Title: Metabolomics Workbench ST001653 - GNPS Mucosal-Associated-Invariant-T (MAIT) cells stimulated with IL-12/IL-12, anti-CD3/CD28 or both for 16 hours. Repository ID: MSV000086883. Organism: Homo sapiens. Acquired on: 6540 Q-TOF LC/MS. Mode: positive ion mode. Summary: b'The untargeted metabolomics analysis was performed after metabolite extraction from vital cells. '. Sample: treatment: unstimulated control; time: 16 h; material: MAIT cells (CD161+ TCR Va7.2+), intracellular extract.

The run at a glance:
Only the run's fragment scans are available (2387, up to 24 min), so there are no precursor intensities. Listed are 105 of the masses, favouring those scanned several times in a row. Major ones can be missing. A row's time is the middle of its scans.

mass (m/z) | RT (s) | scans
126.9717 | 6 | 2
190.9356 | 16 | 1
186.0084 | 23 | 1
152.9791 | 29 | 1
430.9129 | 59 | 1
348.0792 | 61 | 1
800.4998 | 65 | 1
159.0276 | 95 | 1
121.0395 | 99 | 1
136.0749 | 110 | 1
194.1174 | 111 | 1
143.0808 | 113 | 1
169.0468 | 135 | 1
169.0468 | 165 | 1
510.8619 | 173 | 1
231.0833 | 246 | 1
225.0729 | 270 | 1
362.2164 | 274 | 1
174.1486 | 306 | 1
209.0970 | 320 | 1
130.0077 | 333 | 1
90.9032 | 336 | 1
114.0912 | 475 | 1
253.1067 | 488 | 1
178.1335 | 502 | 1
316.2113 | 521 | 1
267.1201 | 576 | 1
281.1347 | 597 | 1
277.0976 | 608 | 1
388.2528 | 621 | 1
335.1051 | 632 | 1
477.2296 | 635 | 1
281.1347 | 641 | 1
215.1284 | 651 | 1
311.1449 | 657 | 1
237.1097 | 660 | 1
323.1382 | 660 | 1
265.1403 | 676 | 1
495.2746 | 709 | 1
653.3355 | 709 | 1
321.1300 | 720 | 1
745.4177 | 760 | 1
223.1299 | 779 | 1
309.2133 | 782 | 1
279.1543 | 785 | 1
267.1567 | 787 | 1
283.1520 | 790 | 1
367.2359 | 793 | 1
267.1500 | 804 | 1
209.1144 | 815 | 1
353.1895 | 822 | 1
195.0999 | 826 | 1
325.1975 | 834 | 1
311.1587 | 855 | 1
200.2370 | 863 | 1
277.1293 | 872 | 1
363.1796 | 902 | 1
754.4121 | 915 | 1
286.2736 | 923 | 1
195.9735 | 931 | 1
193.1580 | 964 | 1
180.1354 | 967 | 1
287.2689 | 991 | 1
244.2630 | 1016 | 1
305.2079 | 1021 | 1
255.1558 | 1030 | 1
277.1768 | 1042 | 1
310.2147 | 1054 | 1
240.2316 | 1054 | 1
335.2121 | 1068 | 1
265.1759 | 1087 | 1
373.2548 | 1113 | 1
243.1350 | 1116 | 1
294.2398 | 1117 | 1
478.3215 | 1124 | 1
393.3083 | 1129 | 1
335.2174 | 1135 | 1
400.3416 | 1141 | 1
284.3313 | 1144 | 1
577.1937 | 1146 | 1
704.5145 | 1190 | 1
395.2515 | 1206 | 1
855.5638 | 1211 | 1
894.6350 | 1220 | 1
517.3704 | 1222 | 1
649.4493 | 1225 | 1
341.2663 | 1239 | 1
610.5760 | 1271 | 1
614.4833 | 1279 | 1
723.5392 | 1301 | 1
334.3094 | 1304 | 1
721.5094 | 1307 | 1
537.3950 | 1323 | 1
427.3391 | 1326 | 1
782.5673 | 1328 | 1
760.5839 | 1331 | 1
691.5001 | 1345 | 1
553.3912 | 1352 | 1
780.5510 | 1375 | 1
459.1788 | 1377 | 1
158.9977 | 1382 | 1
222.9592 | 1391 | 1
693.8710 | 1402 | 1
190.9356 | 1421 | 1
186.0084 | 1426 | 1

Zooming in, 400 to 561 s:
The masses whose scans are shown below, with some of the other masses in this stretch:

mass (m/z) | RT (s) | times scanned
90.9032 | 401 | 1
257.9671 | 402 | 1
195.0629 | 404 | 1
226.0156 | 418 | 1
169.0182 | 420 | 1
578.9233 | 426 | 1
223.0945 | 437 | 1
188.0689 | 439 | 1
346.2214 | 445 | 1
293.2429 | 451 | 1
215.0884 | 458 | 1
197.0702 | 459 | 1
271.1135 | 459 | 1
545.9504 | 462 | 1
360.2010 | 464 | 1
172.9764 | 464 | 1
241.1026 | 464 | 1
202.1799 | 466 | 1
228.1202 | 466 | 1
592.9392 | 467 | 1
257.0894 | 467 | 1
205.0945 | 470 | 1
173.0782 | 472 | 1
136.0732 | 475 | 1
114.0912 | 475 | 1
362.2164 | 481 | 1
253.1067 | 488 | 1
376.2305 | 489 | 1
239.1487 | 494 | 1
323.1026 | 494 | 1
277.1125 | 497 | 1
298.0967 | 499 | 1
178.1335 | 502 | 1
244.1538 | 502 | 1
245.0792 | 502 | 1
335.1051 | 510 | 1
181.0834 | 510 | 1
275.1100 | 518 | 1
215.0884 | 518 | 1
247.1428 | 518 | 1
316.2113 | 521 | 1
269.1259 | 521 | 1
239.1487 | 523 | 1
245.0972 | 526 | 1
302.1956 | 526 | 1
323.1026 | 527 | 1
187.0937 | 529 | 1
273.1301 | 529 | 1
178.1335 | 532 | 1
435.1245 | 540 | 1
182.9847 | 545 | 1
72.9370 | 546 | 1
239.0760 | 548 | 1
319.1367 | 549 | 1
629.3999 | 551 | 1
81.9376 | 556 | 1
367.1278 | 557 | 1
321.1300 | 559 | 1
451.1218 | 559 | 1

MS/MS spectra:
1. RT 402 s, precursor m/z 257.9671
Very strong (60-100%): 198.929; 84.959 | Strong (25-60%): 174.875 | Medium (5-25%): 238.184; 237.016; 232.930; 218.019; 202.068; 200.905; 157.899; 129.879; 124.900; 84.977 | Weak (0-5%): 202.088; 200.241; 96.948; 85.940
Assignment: Reads as inorganic or metal-containing ion.

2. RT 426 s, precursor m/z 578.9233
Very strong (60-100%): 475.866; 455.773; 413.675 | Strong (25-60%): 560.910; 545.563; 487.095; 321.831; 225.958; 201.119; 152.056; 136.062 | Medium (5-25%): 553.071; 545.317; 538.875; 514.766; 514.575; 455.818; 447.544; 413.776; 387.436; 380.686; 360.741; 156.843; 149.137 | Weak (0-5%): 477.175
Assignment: Reads as inorganic or metal-containing ion.

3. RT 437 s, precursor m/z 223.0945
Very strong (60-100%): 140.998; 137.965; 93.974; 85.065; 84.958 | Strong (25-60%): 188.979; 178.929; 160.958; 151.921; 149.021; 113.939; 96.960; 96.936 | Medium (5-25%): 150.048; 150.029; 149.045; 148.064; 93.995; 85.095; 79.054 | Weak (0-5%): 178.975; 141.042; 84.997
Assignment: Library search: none. No confident formula.

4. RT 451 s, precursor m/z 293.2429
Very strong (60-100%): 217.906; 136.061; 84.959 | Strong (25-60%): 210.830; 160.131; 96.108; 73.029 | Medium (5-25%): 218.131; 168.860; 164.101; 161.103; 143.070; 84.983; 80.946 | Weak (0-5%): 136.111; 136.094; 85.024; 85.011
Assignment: Tentative composition C14H33N2O4+. Some main peaks are unassigned, so the spectrum may be mixed.

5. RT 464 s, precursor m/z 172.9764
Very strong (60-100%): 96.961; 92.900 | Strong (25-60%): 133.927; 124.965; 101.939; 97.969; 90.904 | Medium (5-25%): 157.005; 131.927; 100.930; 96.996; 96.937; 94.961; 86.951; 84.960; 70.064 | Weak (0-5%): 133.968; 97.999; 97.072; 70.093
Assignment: Reads as inorganic or metal-containing ion.

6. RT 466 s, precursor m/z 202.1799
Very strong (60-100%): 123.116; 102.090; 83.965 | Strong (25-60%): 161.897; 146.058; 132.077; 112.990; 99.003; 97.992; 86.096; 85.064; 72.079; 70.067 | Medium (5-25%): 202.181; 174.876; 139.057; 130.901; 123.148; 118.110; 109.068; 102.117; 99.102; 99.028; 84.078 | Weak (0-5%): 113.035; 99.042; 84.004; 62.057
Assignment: Ion C11H24NO2+, likely [M+H]+ of C11H23NO2; structure open. Some main peaks are unassigned, so the spectrum may be mixed.

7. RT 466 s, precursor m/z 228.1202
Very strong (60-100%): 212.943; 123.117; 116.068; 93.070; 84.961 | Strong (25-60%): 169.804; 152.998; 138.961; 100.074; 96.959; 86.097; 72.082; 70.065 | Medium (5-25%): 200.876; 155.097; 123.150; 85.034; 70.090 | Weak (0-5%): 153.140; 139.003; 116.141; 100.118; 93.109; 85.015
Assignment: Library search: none. No confident formula.

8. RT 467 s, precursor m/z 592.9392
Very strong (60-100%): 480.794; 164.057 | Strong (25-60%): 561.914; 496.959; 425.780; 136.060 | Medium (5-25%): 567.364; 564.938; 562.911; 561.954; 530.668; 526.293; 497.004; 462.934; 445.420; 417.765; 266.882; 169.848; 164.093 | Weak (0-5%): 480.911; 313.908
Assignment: Reads as inorganic or metal-containing ion.

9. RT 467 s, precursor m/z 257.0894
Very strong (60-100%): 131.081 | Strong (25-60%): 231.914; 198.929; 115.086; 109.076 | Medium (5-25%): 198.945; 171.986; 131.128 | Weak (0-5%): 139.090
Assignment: Tentative composition C12H14N2NaO3+.
Annotated peaks:
  m/z 131.081 C5H11N2O2+
  m/z 115.086 C5H11N2O+
  m/z 109.076 C6H9N2+

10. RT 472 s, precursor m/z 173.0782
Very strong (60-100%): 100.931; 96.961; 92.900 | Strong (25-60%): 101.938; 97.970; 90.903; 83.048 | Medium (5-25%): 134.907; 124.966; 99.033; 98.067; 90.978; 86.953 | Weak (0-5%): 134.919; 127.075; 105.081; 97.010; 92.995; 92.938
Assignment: Reads as inorganic or metal-containing ion. This scan alone may not settle the call.

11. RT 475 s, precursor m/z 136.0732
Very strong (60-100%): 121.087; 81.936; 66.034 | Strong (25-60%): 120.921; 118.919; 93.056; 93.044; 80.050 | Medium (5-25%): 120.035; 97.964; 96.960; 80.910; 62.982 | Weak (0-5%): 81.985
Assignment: Composition C6H11NNaO+; not identified further. Another ion of the same compound would help confirm this. Some main peaks are unassigned, so the spectrum may be mixed.

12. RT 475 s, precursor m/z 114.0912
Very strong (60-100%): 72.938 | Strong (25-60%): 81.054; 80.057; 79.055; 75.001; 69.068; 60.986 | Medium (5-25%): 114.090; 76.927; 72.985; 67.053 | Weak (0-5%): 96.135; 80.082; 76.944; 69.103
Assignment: Composition C6H12NO+; not identified further. Some main peaks are unassigned, so the spectrum may be mixed.

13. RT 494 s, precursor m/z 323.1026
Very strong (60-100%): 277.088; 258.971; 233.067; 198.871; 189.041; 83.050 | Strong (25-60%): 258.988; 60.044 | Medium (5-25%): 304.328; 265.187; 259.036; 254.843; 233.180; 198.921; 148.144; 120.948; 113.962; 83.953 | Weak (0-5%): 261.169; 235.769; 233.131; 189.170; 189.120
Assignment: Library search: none. No confident formula.

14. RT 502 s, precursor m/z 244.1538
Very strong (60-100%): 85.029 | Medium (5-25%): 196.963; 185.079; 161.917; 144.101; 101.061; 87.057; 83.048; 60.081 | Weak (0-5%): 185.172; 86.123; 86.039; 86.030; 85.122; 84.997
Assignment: C12H22NO4, seen as [M]+: CAR 5:1. Belongs to acylcarnitine.
Annotated peaks:
  m/z 144.101 C7H14NO2+
  m/z 85.029 C4H5O2+
  m/z 83.048 C5H7O+
  m/z 60.081 C3H10N+

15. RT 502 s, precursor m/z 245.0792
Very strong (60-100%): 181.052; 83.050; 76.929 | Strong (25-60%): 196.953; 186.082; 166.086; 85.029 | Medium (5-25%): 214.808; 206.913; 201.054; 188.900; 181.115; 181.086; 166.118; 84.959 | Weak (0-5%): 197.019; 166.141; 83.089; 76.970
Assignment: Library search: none. No confident formula.

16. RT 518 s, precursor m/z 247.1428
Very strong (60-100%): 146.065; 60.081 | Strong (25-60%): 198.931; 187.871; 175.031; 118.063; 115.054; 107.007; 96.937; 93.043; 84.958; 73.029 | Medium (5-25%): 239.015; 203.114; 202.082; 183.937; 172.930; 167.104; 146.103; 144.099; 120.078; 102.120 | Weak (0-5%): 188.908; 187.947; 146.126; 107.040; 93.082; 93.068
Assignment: Composition C14H19N2O2+; not identified further. This scan alone may not settle the call. Some main peaks are unassigned, so the spectrum may be mixed.

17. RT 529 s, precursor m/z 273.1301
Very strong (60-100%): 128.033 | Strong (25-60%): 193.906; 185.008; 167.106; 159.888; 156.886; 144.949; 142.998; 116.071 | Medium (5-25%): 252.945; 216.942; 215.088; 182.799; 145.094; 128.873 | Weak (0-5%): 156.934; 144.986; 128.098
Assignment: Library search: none. No confident formula.

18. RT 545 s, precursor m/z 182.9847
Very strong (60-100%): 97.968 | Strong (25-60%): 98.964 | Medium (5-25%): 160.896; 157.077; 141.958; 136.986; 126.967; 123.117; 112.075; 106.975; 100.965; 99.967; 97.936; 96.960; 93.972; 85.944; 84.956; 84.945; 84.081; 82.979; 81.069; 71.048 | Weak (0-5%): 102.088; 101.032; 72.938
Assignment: Reads as inorganic or metal-containing ion.

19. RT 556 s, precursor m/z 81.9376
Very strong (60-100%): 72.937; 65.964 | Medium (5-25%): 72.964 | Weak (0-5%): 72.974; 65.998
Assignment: Reads as inorganic or metal-containing ion.

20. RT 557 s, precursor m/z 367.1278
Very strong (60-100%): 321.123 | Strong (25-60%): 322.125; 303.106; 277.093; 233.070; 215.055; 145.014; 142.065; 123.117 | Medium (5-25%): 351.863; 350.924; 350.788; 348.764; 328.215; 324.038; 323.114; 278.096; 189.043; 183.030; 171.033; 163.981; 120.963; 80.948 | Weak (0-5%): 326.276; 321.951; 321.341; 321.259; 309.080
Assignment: Tentative composition C20H19N2O5+.
Annotated peaks:
  m/z 323.114 C19H17NO4+•
  m/z 321.123 C19H17N2O3+
  m/z 277.093 C14H15NO5+•
  m/z 233.070 C15H9N2O+
  m/z 189.043 C10H7NO3+•
  m/z 145.014 C5H5O5+
  m/z 142.065 C10H8N+

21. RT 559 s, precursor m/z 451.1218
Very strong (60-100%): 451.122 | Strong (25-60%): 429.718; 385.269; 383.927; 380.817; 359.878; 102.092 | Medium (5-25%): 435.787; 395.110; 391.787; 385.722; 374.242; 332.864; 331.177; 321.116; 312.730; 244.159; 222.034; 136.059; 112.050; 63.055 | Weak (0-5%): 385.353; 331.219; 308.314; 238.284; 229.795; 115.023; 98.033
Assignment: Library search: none. No confident formula.

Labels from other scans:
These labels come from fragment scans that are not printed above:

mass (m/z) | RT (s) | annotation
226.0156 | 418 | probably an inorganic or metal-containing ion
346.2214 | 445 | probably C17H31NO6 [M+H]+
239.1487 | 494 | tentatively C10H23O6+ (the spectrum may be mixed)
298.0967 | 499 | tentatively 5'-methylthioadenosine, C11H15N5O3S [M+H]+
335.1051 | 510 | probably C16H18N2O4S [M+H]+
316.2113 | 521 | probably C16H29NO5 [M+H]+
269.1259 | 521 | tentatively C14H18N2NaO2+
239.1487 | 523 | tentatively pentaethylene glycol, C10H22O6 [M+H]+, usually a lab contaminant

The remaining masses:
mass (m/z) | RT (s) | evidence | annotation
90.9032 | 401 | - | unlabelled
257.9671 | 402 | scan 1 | probably an inorganic or metal-containing ion
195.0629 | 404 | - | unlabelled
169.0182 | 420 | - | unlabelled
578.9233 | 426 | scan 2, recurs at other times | probably an inorganic or metal-containing ion (perhaps background, or a peak's tail)
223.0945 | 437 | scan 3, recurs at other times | unlabelled (perhaps background, or a peak's tail)
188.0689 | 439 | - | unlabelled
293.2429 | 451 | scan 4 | tentatively C14H33N2O4+ (the spectrum may be mixed)
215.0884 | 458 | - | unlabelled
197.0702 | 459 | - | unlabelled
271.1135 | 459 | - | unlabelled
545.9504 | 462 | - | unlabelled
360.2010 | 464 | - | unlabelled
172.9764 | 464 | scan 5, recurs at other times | probably an inorganic or metal-containing ion (perhaps background, or a peak's tail)
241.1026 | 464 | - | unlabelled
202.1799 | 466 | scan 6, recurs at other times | probably C11H23NO2 [M+H]+ (the spectrum may be mixed) (perhaps background, or a peak's tail)
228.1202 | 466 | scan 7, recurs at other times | unlabelled (perhaps background, or a peak's tail)
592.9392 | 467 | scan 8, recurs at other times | probably an inorganic or metal-containing ion (perhaps background, or a peak's tail)
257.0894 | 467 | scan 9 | tentatively C12H14N2NaO3+
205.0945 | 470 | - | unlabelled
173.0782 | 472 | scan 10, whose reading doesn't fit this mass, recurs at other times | unlabelled (perhaps background, or a peak's tail)
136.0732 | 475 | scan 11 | probably C6H11NNaO+ (the spectrum may be mixed)
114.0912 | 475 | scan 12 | probably C6H12NO+ (the spectrum may be mixed)
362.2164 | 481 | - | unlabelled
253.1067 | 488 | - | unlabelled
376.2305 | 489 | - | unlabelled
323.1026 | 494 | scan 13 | unlabelled
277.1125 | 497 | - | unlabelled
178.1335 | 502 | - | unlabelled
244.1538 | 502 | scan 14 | putatively CAR 5:1, C12H22NO4 [M]+
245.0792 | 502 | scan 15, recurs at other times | unlabelled (perhaps background, or a peak's tail)
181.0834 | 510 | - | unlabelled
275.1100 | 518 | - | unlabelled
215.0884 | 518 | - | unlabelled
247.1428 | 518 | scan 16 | probably C14H19N2O2+ (the spectrum may be mixed)
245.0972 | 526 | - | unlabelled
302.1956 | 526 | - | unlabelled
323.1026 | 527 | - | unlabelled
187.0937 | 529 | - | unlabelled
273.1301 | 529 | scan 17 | unlabelled
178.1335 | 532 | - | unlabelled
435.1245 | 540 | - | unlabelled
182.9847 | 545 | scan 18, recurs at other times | probably an inorganic or metal-containing ion (perhaps background, or a peak's tail)
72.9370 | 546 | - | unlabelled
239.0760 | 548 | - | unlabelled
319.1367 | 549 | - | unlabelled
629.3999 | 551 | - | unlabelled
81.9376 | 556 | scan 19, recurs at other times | probably an inorganic or metal-containing ion (perhaps background, or a peak's tail)
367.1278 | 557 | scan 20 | tentatively C20H19N2O5+
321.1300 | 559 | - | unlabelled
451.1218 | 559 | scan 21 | unlabelled